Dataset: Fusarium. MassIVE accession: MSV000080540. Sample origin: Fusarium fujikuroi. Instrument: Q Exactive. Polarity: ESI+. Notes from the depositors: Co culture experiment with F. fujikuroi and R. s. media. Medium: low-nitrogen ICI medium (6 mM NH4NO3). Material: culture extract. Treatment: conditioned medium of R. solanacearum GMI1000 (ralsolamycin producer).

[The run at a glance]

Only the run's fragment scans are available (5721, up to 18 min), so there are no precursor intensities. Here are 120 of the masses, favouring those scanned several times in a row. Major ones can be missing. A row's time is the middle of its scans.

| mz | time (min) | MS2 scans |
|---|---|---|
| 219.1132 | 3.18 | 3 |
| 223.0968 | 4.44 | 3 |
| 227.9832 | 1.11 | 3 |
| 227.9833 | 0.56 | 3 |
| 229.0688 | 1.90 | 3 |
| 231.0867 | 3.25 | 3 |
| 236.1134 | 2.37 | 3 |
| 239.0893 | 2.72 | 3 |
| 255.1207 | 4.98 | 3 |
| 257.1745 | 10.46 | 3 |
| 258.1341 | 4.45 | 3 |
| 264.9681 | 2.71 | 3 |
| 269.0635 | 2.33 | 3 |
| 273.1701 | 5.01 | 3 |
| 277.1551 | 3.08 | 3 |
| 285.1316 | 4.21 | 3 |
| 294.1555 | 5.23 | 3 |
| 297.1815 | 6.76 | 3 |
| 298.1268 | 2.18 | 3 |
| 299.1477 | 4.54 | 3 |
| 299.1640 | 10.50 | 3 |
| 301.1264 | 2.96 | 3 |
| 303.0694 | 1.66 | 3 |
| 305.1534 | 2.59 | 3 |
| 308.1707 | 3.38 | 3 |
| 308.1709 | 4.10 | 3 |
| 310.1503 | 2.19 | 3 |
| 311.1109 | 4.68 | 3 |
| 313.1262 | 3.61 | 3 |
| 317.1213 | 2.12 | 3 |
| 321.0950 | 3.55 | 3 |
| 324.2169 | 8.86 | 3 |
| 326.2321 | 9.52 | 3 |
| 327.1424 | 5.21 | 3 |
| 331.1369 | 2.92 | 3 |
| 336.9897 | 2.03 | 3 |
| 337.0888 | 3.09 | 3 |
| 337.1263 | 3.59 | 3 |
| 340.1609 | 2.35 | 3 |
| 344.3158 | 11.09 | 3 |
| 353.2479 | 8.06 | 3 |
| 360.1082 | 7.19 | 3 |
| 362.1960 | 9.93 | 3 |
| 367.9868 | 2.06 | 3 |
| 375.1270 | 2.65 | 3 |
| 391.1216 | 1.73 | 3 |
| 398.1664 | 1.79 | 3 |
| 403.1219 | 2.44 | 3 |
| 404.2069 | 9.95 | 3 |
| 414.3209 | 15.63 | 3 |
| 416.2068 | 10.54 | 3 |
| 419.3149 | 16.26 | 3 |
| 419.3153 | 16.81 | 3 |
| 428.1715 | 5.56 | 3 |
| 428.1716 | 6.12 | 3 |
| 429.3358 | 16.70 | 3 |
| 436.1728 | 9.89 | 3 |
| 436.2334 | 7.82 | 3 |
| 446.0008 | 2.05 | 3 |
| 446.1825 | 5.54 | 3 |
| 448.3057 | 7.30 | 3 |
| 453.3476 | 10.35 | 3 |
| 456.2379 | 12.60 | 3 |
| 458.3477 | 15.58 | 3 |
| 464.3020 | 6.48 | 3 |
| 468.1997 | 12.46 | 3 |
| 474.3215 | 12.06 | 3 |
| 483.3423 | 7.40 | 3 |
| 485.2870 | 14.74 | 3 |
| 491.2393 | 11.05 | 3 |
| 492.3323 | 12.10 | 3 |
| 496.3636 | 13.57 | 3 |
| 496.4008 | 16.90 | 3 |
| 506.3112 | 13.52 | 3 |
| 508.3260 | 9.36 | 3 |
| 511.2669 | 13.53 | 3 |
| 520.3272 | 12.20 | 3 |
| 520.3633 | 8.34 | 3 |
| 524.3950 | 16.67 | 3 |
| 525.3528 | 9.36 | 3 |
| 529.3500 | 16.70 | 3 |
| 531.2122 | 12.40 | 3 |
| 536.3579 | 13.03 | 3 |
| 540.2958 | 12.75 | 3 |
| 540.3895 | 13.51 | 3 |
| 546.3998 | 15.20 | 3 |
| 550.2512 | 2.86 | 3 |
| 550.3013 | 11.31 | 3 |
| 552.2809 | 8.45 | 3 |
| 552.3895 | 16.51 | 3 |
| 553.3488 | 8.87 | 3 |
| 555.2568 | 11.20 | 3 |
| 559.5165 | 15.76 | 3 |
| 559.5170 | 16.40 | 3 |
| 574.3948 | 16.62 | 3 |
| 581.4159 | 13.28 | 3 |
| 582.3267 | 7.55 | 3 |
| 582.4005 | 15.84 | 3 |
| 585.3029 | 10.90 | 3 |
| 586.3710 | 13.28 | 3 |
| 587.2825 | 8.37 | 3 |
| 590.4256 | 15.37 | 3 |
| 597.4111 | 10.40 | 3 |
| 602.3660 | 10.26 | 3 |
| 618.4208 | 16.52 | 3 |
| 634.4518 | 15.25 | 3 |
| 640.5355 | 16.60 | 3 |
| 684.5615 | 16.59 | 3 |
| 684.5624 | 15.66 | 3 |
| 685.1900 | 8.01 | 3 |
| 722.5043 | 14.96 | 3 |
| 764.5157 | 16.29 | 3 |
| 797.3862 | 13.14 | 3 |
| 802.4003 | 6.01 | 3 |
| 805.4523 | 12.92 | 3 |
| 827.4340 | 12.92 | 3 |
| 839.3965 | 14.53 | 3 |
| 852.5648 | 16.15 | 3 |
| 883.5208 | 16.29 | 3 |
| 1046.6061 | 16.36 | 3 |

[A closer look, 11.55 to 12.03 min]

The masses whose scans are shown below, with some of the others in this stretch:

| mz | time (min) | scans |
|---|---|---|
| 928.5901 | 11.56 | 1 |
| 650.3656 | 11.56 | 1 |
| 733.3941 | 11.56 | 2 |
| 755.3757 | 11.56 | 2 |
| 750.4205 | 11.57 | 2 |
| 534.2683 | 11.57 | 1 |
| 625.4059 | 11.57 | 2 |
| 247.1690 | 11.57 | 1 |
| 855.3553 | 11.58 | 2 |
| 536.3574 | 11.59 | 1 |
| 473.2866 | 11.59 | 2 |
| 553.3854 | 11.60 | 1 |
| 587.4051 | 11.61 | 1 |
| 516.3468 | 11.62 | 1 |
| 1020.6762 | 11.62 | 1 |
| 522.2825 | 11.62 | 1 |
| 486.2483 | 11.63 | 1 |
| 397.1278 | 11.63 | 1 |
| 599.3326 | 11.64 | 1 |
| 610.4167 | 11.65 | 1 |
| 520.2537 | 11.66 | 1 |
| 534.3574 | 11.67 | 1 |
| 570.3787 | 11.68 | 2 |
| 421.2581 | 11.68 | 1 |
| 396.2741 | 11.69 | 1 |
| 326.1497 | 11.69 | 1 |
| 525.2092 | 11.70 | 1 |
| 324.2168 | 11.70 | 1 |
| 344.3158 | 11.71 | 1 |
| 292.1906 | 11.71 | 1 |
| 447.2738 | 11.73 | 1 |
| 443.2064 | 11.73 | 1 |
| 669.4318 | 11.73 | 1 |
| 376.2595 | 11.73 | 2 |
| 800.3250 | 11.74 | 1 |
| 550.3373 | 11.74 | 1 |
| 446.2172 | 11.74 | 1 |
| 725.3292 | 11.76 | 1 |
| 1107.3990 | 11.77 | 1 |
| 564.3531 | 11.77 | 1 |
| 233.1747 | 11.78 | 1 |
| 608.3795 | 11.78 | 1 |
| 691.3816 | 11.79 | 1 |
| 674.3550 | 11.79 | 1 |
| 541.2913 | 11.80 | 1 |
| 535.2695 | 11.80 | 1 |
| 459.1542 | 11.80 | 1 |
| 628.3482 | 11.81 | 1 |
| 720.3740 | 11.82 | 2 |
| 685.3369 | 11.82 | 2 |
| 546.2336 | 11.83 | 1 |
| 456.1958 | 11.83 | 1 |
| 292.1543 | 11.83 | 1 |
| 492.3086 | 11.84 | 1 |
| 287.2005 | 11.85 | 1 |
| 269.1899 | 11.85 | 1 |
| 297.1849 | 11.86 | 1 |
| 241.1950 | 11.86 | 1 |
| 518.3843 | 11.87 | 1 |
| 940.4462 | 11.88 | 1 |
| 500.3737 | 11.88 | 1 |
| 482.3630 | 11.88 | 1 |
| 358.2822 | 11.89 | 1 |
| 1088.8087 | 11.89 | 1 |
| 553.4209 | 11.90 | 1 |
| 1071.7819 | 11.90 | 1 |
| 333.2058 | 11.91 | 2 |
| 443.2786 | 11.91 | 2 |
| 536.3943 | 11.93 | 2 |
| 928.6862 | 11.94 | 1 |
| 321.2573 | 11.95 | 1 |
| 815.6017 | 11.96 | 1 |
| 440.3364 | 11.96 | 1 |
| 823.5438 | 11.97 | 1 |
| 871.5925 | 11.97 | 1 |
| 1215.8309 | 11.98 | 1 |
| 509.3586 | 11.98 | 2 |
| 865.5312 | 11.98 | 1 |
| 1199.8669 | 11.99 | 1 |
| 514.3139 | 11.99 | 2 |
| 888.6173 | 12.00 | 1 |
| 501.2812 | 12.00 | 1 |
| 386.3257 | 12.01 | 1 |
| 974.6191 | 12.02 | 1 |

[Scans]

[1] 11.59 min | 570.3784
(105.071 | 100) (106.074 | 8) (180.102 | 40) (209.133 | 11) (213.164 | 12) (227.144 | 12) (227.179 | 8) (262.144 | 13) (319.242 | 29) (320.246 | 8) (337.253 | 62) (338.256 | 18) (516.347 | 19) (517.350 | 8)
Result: [M+H]+ of C34H51NO6; a weak lead is COC(=O)C(Cc1ccccc1)NC(=O)CCC(C)C1CCC2C3C(O)CC4CC(O)CCC4(C)C3CC(O)C12C or something close to it. Class: Steroids and steroid derivatives.
Chance of each structure for C34H51NO6 [M+H]+:
  COC(=O)C(Cc1ccccc1)NC(=O)CCC(C)C1CCC2C3C(O)CC4CC(O)CCC4(C)C3CC(O)C12C 14%
  CC(CCC(=O)NCC(=O)OCCc1ccccc1)C1CCC2C3C(O)CC4CC(O)CCC4(C)C3CC(O)C12C (in silico) 7%
  something else 79%

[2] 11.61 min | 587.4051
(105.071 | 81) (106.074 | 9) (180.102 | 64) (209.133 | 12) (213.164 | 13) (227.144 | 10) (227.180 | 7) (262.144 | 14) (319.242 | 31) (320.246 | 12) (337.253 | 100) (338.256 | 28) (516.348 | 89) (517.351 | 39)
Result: Appears at about the same time as scan 1, and the two masses fit one molecule, C34H51NO6, as [M+H]+ there and [M+NH4]+ here. That would make the ion C34H55N2O6+.
Chance of each structure for C34H51NO6 [M+NH4]+:
  COC(=O)C(Cc1ccccc1)NC(=O)CCC(C)C1CCC2C3C(O)CC4CC(O)CCC4(C)C3CC(O)C12C 6%
  CC(CCC(=O)NCC(=O)OCCc1ccccc1)C1CCC2C3C(O)CC4CC(O)CCC4(C)C3CC(O)C12C (in silico) 5%
  something else 89%

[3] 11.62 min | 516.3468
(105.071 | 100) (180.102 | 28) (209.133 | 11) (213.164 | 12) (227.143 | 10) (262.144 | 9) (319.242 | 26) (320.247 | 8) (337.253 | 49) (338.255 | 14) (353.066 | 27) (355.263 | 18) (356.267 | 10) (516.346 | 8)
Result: Best ion formula, uncertain: C34H46NO3+. Another ion of the same compound would help confirm this.

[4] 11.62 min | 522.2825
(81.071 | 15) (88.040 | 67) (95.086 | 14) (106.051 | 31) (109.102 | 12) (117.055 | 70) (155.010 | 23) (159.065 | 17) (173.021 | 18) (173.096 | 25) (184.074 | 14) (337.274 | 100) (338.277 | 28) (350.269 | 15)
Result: C24H45NO9P+; most likely C24H44NO9P as [M+H]+. No structure assigned. Class: Glycerophospholipids.

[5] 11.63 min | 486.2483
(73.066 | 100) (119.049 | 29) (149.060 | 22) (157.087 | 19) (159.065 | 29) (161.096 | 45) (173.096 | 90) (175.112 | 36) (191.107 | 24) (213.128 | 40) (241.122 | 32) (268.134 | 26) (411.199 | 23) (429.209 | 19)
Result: C27H36NO7+; most likely C27H35NO7 as [M+H]+. No structure assigned. This scan alone may not settle the call.

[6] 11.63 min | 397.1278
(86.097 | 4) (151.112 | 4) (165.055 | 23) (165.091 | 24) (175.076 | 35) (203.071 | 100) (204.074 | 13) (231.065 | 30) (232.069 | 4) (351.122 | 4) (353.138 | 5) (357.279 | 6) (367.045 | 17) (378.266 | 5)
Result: Fragments: 231.065 C13H11O4+, 203.071 C12H11O3+, 175.076 C11H11O2+. Ion formula C22H21O7+; adduct and structure open.

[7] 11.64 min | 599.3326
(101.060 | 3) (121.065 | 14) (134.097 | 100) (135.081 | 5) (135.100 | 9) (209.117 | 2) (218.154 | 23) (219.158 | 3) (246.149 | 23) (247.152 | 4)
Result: Fragments with one fitting formula: 134.097 C9H12N+, 121.065 C8H9O+.

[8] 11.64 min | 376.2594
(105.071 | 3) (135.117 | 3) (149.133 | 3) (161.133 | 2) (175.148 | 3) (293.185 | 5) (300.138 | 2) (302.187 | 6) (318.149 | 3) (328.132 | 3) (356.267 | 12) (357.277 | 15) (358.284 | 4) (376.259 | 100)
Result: Assigned product ions: 302.187 C17H24N3O2+, 135.117 C10H15+, 105.071 C8H9+. Best ion formula, uncertain: C21H34N3O3+.

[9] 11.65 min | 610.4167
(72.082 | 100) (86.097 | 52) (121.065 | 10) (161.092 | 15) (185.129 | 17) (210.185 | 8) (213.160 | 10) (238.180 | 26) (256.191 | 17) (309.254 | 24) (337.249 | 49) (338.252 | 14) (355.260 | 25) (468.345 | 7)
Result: Assigned ions: 337.249 C19H33N2O3+, 238.180 C14H24NO2+, 86.097 C5H12N+, 72.082 C4H10N+. C31H56N5O7+; most likely C31H55N5O7 as [M+H]+. No structure assigned. Class: Peptidomimetics.

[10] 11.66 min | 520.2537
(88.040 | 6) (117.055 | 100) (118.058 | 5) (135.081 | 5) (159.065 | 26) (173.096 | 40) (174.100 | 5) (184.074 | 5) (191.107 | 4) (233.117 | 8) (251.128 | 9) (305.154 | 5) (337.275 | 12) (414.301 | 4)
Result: C27H38NO9+; most likely C27H34O9 as [M+NH4]+. No structure assigned. Another ion of the same compound would help confirm this.

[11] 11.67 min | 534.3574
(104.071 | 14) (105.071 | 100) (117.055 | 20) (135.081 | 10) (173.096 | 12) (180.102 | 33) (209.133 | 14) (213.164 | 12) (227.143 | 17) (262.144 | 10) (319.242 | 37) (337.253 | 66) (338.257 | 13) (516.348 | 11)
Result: Appears at about the same time as scan 1, and the two masses fit one molecule, C34H51NO6, as [M+H]+ there and [M+H-2H2O]+ here. So this ion is probably C34H48NO4+.
Chance of each structure for C34H51NO6 [M+H-2H2O]+:
  CC(CCC(=O)NCC(=O)OCCc1ccccc1)C1CCC2C3C(O)CC4CC(O)CCC4(C)C3CC(O)C12C (in silico) 11%
  COC(=O)C(Cc1ccccc1)NC(=O)CCC(C)C1CCC2C3C(O)CC4CC(O)CCC4(C)C3CC(O)C12C 4%
  something else 85%

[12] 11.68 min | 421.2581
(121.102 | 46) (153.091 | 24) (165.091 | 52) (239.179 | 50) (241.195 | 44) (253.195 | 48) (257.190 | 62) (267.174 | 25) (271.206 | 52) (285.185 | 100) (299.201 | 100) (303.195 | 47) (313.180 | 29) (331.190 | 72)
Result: C24H37O6+; most likely C24H36O6 as [M+H]+. No structure assigned.

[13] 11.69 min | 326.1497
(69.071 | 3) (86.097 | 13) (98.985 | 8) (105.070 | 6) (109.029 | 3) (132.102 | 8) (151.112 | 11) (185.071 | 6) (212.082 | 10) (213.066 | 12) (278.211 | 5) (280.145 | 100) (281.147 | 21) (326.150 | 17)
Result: C18H20N3O3+; most likely C18H19N3O3 as [M+H]+. No structure assigned.
Chance of each structure for C18H19N3O3 [M+H]+:
  CCC(C)C(NC(=O)c1cc2c(cn1)[nH]c1ccccc12)C(=O)O 14%
  something else 86%

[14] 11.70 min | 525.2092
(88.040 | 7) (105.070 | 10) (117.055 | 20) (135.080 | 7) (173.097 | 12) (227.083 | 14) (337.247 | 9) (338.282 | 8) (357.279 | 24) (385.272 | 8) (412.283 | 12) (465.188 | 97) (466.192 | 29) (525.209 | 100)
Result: Appears at about the same time as scan 10, and the two masses fit one molecule, C27H34O9, as [M+NH4]+ there and [M+Na]+ here. The ion is then C27H34NaO9+.

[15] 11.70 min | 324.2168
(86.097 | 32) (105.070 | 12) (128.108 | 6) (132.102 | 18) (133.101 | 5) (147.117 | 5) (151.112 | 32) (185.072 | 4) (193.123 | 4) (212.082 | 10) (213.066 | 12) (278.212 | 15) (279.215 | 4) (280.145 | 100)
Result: Assigned product ions: 278.212 C17H28NO2+, 151.112 C10H15O+, 132.102 C6H14NO2+, 86.097 C5H12N+. Ion formula C18H30NO4+; adduct and structure open. Some main peaks are unassigned, so the spectrum may be mixed.

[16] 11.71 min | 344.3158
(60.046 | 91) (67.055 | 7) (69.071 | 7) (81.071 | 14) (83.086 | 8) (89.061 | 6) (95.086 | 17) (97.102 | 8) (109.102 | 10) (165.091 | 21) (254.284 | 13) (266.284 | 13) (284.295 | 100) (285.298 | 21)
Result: Assigned ions: 284.295 C18H38NO+, 266.284 C18H36N+, 254.284 C17H36N+, 95.086 C7H11+, 81.071 C6H9+, 60.046 C2H6NO+. Tentatively the lipid Cer 20:0;O2 (C20H41NO3, [M+H]+).

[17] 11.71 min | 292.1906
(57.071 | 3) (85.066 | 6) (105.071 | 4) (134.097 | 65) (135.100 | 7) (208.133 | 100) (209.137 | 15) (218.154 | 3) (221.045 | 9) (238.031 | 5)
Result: C17H26NO3+; most likely C17H25NO3 as [M+H]+. No structure assigned. Class: Carboxylic acids and derivatives.

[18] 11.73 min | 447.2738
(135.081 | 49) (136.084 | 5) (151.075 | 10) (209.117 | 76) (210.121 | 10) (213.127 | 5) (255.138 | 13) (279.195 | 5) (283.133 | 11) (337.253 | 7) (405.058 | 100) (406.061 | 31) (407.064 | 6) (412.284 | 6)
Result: Peaks explained: 337.253 C24H33O+, 279.195 C17H27O3+, 255.138 C17H19O2+, 209.117 C12H17O3+, 151.075 C9H11O2+, 135.081 C9H11O+. C26H39O6+; most likely C26H38O6 as [M+H]+. No structure assigned. Some main peaks are unassigned, so the spectrum may be mixed.

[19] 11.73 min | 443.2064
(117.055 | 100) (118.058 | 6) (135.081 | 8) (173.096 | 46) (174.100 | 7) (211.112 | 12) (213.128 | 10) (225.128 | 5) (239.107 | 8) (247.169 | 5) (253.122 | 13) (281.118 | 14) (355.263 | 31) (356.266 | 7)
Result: Best ion formula, uncertain: C25H31O7+.

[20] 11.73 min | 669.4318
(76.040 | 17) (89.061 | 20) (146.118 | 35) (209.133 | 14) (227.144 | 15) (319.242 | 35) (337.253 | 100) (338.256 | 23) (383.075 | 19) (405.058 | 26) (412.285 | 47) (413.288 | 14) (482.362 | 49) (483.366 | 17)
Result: Formula candidates: C35H61N2O10+ 0.16. Fragments with one fitting formula: 146.118 C7H16NO2+, 89.061 C4H9O2+, 76.040 C2H6NO2+. Commonly read as 89.061 (polyethylene glycol unit), though other structures fit.

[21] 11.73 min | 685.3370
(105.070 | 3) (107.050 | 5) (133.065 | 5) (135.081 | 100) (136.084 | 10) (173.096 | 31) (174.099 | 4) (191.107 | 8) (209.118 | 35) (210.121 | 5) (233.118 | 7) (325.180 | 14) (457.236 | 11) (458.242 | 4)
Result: Fragments with one fitting formula: 135.081 C9H11O+, 107.050 C7H7O+.

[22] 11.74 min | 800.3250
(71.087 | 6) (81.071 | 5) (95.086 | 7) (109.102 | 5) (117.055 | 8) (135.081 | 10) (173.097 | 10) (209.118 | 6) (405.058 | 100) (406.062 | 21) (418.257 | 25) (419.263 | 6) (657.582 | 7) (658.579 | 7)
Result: Fragments with one fitting formula: 135.081 C9H11O+, 117.055 C5H9O3+, 95.086 C7H11+, 81.071 C6H9+, 71.087 C5H11+.

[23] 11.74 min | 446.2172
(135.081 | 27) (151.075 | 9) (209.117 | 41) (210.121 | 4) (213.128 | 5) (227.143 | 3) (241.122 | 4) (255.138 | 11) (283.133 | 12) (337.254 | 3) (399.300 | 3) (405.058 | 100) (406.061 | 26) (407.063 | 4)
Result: Fragments: 283.133 C18H19O3+, 255.138 C17H19O2+, 213.128 C15H17O+, 209.117 C12H17O3+, 151.075 C9H11O2+, 135.081 C9H11O+. Best ion formula, uncertain: C24H32NO7+. Some main peaks are unassigned, so the spectrum may be mixed.

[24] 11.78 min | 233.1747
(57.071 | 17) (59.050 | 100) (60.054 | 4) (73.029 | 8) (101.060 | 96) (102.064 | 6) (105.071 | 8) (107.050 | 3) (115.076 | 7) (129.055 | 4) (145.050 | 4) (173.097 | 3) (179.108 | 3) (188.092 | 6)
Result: C12H25O4+; most likely C12H24O4 as [M+H]+. No structure assigned.

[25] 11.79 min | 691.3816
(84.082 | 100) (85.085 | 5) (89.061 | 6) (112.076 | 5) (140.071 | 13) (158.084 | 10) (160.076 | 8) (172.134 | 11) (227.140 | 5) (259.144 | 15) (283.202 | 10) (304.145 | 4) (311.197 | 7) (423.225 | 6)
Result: Ion formula C37H51N6O7+; adduct and structure open. Another ion of the same compound would help confirm this.

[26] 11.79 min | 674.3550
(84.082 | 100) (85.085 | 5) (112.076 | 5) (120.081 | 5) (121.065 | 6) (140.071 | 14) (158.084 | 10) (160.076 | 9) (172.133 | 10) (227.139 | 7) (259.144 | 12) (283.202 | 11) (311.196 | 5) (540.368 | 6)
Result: Peaks explained: 283.202 C15H27N2O3+, 259.144 C15H19N2O2+, 140.071 C7H10NO2+, 84.082 C5H10N+. C37H48N5O7+; most likely C37H47N5O7 as [M+H]+. No structure assigned. Class: Carboxylic acids and derivatives.
Chance of each structure for C37H47N5O7 [M+H]+:
  COn1cc(CC2NC(=O)C(CCCCCC(=O)C(C)O)NC(=O)C3CCCCN3C(=O)C(Cc3ccccc3)NC2=O)c2ccccc21 (in silico) 21%
  something else 79%

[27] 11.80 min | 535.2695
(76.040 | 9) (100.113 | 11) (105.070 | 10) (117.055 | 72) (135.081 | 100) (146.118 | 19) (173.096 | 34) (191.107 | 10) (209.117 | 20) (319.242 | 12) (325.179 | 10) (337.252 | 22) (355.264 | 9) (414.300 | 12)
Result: Fragments with one fitting formula: 135.081 C9H11O+, 117.055 C5H9O3+, 105.070 C8H9+, 100.113 C6H14N+, 76.040 C2H6NO2+.

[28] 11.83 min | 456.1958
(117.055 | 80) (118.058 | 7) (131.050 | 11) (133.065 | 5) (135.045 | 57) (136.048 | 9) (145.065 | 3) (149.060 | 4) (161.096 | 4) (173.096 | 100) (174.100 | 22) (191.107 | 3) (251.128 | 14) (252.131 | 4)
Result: Formula candidates: C24H30N3O4S+ 0.20. Fragments with one fitting formula: 117.055 C5H9O3+.

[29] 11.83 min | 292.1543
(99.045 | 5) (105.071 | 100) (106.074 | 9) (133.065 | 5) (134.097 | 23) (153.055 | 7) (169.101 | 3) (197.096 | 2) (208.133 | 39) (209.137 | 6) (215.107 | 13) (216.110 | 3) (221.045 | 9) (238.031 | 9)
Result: Ion formula C16H22NO4+; adduct and structure open.

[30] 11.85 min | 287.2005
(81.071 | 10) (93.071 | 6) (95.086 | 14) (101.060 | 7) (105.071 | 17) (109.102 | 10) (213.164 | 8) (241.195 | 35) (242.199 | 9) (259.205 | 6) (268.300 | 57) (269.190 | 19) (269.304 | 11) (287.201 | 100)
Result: Peaks explained: 269.190 C19H25O+, 241.195 C18H25+, 109.102 C8H13+, 105.071 C8H9+, 95.086 C7H11+, 81.071 C6H9+. Ion formula C19H27O2+; adduct and structure open.

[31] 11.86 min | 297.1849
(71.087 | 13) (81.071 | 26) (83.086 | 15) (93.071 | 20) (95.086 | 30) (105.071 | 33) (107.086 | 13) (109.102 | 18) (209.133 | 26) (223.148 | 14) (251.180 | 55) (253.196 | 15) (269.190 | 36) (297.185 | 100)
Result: Fragments: 269.190 C19H25O+, 251.180 C19H23+, 105.071 C8H9+, 95.086 C7H11+. Ion formula C20H25O2+; adduct and structure open.

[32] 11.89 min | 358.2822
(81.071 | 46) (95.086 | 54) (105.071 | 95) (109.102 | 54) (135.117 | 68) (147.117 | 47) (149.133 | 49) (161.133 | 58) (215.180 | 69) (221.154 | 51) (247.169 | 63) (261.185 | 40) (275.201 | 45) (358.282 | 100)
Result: Fragments with one fitting formula: 161.133 C12H17+, 135.117 C10H15+, 109.102 C8H13+, 105.071 C8H9+, 95.086 C7H11+.

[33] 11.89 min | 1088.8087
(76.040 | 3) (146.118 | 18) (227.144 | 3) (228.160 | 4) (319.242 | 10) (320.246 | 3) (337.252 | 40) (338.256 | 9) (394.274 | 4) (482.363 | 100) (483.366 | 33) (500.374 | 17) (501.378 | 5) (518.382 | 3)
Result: C62H110N3O12+; most likely C31H53NO6 as [2M+NH4]+. No structure assigned. Class: Steroids and steroid derivatives. Another ion of the same compound would help confirm this.

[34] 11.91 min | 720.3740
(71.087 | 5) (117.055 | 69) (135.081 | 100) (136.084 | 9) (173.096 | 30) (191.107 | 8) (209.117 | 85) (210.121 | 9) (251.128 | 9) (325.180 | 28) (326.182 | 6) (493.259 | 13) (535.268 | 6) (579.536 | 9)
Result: C41H54NO10+; most likely C41H50O10 as [M+NH4]+. No structure assigned. Class: Benzene and substituted derivatives.
Chance of each structure for C41H50O10 [M+NH4]+:
  CC(=O)OCC(O)COc1ccc(C(C)(C)c2ccc(OCC(O)COc3ccc(C(C)(C)c4ccc(OCC(O)CO)cc4)cc3)cc2)cc1 (in silico) 13%
  something else 87%

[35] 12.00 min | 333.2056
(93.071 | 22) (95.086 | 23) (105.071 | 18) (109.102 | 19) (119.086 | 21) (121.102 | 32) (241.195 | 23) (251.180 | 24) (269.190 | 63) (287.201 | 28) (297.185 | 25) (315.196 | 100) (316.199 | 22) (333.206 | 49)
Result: Peaks explained: 315.196 C20H27O3+, 269.190 C19H25O+, 121.102 C9H13+. Ion formula C20H29O4+; adduct and structure open.

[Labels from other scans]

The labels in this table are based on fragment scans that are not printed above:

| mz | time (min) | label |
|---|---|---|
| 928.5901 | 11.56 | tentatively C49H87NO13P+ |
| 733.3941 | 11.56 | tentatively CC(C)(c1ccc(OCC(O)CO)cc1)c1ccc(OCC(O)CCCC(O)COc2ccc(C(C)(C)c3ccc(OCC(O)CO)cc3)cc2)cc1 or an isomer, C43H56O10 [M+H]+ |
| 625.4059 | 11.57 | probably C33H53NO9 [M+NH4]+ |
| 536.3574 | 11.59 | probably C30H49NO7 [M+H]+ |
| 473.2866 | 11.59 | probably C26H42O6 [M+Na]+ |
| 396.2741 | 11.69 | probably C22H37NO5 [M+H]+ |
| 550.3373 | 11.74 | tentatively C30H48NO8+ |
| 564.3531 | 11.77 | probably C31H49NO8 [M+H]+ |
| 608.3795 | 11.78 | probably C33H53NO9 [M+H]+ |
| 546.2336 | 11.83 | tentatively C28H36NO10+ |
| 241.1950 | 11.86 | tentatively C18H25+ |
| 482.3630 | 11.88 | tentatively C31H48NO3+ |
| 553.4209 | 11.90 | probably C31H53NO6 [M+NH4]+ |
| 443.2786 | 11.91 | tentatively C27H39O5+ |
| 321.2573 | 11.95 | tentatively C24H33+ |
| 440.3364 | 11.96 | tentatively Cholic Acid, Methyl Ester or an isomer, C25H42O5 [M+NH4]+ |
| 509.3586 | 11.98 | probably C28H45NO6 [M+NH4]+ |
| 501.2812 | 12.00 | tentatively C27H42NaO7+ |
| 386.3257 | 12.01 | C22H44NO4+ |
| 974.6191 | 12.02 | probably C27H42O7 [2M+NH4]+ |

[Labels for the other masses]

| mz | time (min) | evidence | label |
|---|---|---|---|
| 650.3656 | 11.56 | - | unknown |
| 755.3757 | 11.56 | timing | probably [M+Na]+ of the molecule that gives 733.3941 (C43H56O10) |
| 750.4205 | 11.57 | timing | probably [M+NH4]+ of the molecule that gives 733.3941 (C43H56O10) |
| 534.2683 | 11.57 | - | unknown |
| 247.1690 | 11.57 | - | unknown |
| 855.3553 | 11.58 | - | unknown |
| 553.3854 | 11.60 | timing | probably [M+NH4]+ of the molecule that gives 536.3574 (C30H49NO7) |
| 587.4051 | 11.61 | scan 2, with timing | probably [M+NH4]+ of the molecule that gives 570.3787 (C34H51NO6) |
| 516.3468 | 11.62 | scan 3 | tentatively C34H46NO3+ |
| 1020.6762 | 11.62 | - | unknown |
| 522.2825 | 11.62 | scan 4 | probably C24H44NO9P [M+H]+ |
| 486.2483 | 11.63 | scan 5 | probably C27H35NO7 [M+H]+ |
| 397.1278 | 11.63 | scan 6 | C22H21O7+ |
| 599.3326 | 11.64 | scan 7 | unknown |
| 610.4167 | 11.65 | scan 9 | probably C31H55N5O7 [M+H]+ |
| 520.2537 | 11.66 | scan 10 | probably C27H34O9 [M+NH4]+ |
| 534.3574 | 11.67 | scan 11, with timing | probably [M+H-2H2O]+ of the molecule that gives 570.3787 (C34H51NO6) |
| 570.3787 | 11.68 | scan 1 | tentatively COC(=O)C(Cc1ccccc1)NC(=O)CCC(C)C1CCC2C3C(O)CC4CC(O)CCC4(C)C3CC(O)C12C or an isomer, C34H51NO6 [M+H]+ |
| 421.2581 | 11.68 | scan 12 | probably C24H36O6 [M+H]+ |
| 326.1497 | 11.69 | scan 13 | probably C18H19N3O3 [M+H]+ |
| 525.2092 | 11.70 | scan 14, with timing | probably [M+Na]+ of the molecule that gives 520.2537 (C27H34O9) |
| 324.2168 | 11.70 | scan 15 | probably C18H30NO4+ (the spectrum may be mixed) |
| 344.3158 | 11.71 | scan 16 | tentatively Cer 20:0;O2, C20H41NO3 [M+H]+ |
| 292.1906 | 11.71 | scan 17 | probably C17H25NO3 [M+H]+ |
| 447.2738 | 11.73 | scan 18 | probably C26H38O6 [M+H]+ (the spectrum may be mixed) |
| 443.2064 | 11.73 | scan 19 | tentatively C25H31O7+ |
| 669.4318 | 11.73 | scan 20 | unknown |
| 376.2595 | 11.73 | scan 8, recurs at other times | tentatively C21H34N3O3+ (perhaps background, or a peak's tail) |
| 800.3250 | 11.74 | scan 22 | unknown |
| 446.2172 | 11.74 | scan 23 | tentatively C24H32NO7+ (the spectrum may be mixed) |
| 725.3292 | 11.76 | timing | probably [M+Na]+ of the molecule that gives 720.3740 (C41H50O10) |
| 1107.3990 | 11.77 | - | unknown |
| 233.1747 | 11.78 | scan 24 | probably C12H24O4 [M+H]+ |
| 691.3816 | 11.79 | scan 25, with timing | probably [M+NH4]+ of the molecule that gives 674.3550 (C37H47N5O7) |
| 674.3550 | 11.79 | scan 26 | probably C37H47N5O7 [M+H]+ |
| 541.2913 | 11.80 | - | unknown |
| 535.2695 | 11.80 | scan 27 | unknown |
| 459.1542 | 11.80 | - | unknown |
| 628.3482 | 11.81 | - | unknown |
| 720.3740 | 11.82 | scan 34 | probably C41H50O10 [M+NH4]+ |
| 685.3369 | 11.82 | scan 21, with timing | probably [M+H-H2O]+ of the molecule that gives 720.3740 (C41H50O10) |
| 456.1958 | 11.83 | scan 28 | unknown |
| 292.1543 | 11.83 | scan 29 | C16H22NO4+ |
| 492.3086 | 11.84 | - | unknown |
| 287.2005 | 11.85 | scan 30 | C19H27O2+ |
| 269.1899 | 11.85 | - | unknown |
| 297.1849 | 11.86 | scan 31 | C20H25O2+ |
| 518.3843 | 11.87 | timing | probably [M+H-H2O]+ of the molecule that gives 553.4209 (C31H53NO6) |
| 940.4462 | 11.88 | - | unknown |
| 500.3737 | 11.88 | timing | probably [M+H-2H2O]+ of the molecule that gives 553.4209 (C31H53NO6) |
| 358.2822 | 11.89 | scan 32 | unknown |
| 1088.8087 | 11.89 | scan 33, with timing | probably [2M+NH4]+ of the molecule that gives 553.4209 (C31H53NO6) |
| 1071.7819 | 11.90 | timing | probably [2M+H]+ of the molecule that gives 553.4209 (C31H53NO6) |
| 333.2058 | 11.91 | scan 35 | C20H29O4+ |
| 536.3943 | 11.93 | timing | probably [M+H]+ of the molecule that gives 553.4209 (C31H53NO6) |
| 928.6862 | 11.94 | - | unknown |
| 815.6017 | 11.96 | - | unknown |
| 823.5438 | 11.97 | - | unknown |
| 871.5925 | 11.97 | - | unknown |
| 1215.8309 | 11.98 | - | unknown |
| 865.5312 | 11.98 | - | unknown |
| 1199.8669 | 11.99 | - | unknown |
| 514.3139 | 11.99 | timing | probably [M+Na]+ of the molecule that gives 509.3586 (C28H45NO6) |
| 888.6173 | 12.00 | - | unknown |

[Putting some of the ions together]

- At 11.56 min, 3 masses probably come from one molecule, tentatively CC(C)(c1ccc(OCC(O)CO)cc1)c1ccc(OCC(O)CCCC(O)COc2ccc(C(C)(C)c3ccc(OCC(O)CO)cc3)cc2)cc1 or an isomer (C43H56O10): 733.3941 [M+H]+, 755.3757 [M+Na]+ and 750.4205 [M+NH4]+.
- At 11.59 min, 2 masses probably come from one molecule, C30H49NO7: 536.3574 [M+H]+ and 553.3854 [M+NH4]+.
- At 11.66 min, 2 masses probably come from one molecule, C27H34O9: 520.2537 [M+NH4]+ and 525.2092 [M+Na]+.
- At 11.68 min, 3 masses probably come from one molecule, tentatively COC(=O)C(Cc1ccccc1)NC(=O)CCC(C)C1CCC2C3C(O)CC4CC(O)CCC4(C)C3CC(O)C12C or an isomer (C34H51NO6): 570.3787 [M+H]+, 587.4051 [M+NH4]+ and 534.3574 [M+H-2H2O]+.
- At 11.79 min, 2 masses probably come from one molecule, C37H47N5O7: 674.3550 [M+H]+ and 691.3816 [M+NH4]+.
- At 11.82 min, 3 masses probably come from one molecule, C41H50O10: 720.3740 [M+NH4]+, 725.3292 [M+Na]+ and 685.3369 [M+H-H2O]+.
- At 11.90 min, 6 masses probably come from one molecule, C31H53NO6: 553.4209 [M+NH4]+, 536.3943 [M+H]+, 518.3843 [M+H-H2O]+, 500.3737 [M+H-2H2O]+, 1071.7819 [2M+H]+ and 1088.8087 [2M+NH4]+.
- At 11.98 min, 2 masses probably come from one molecule, C28H45NO6: 509.3586 [M+NH4]+ and 514.3139 [M+Na]+.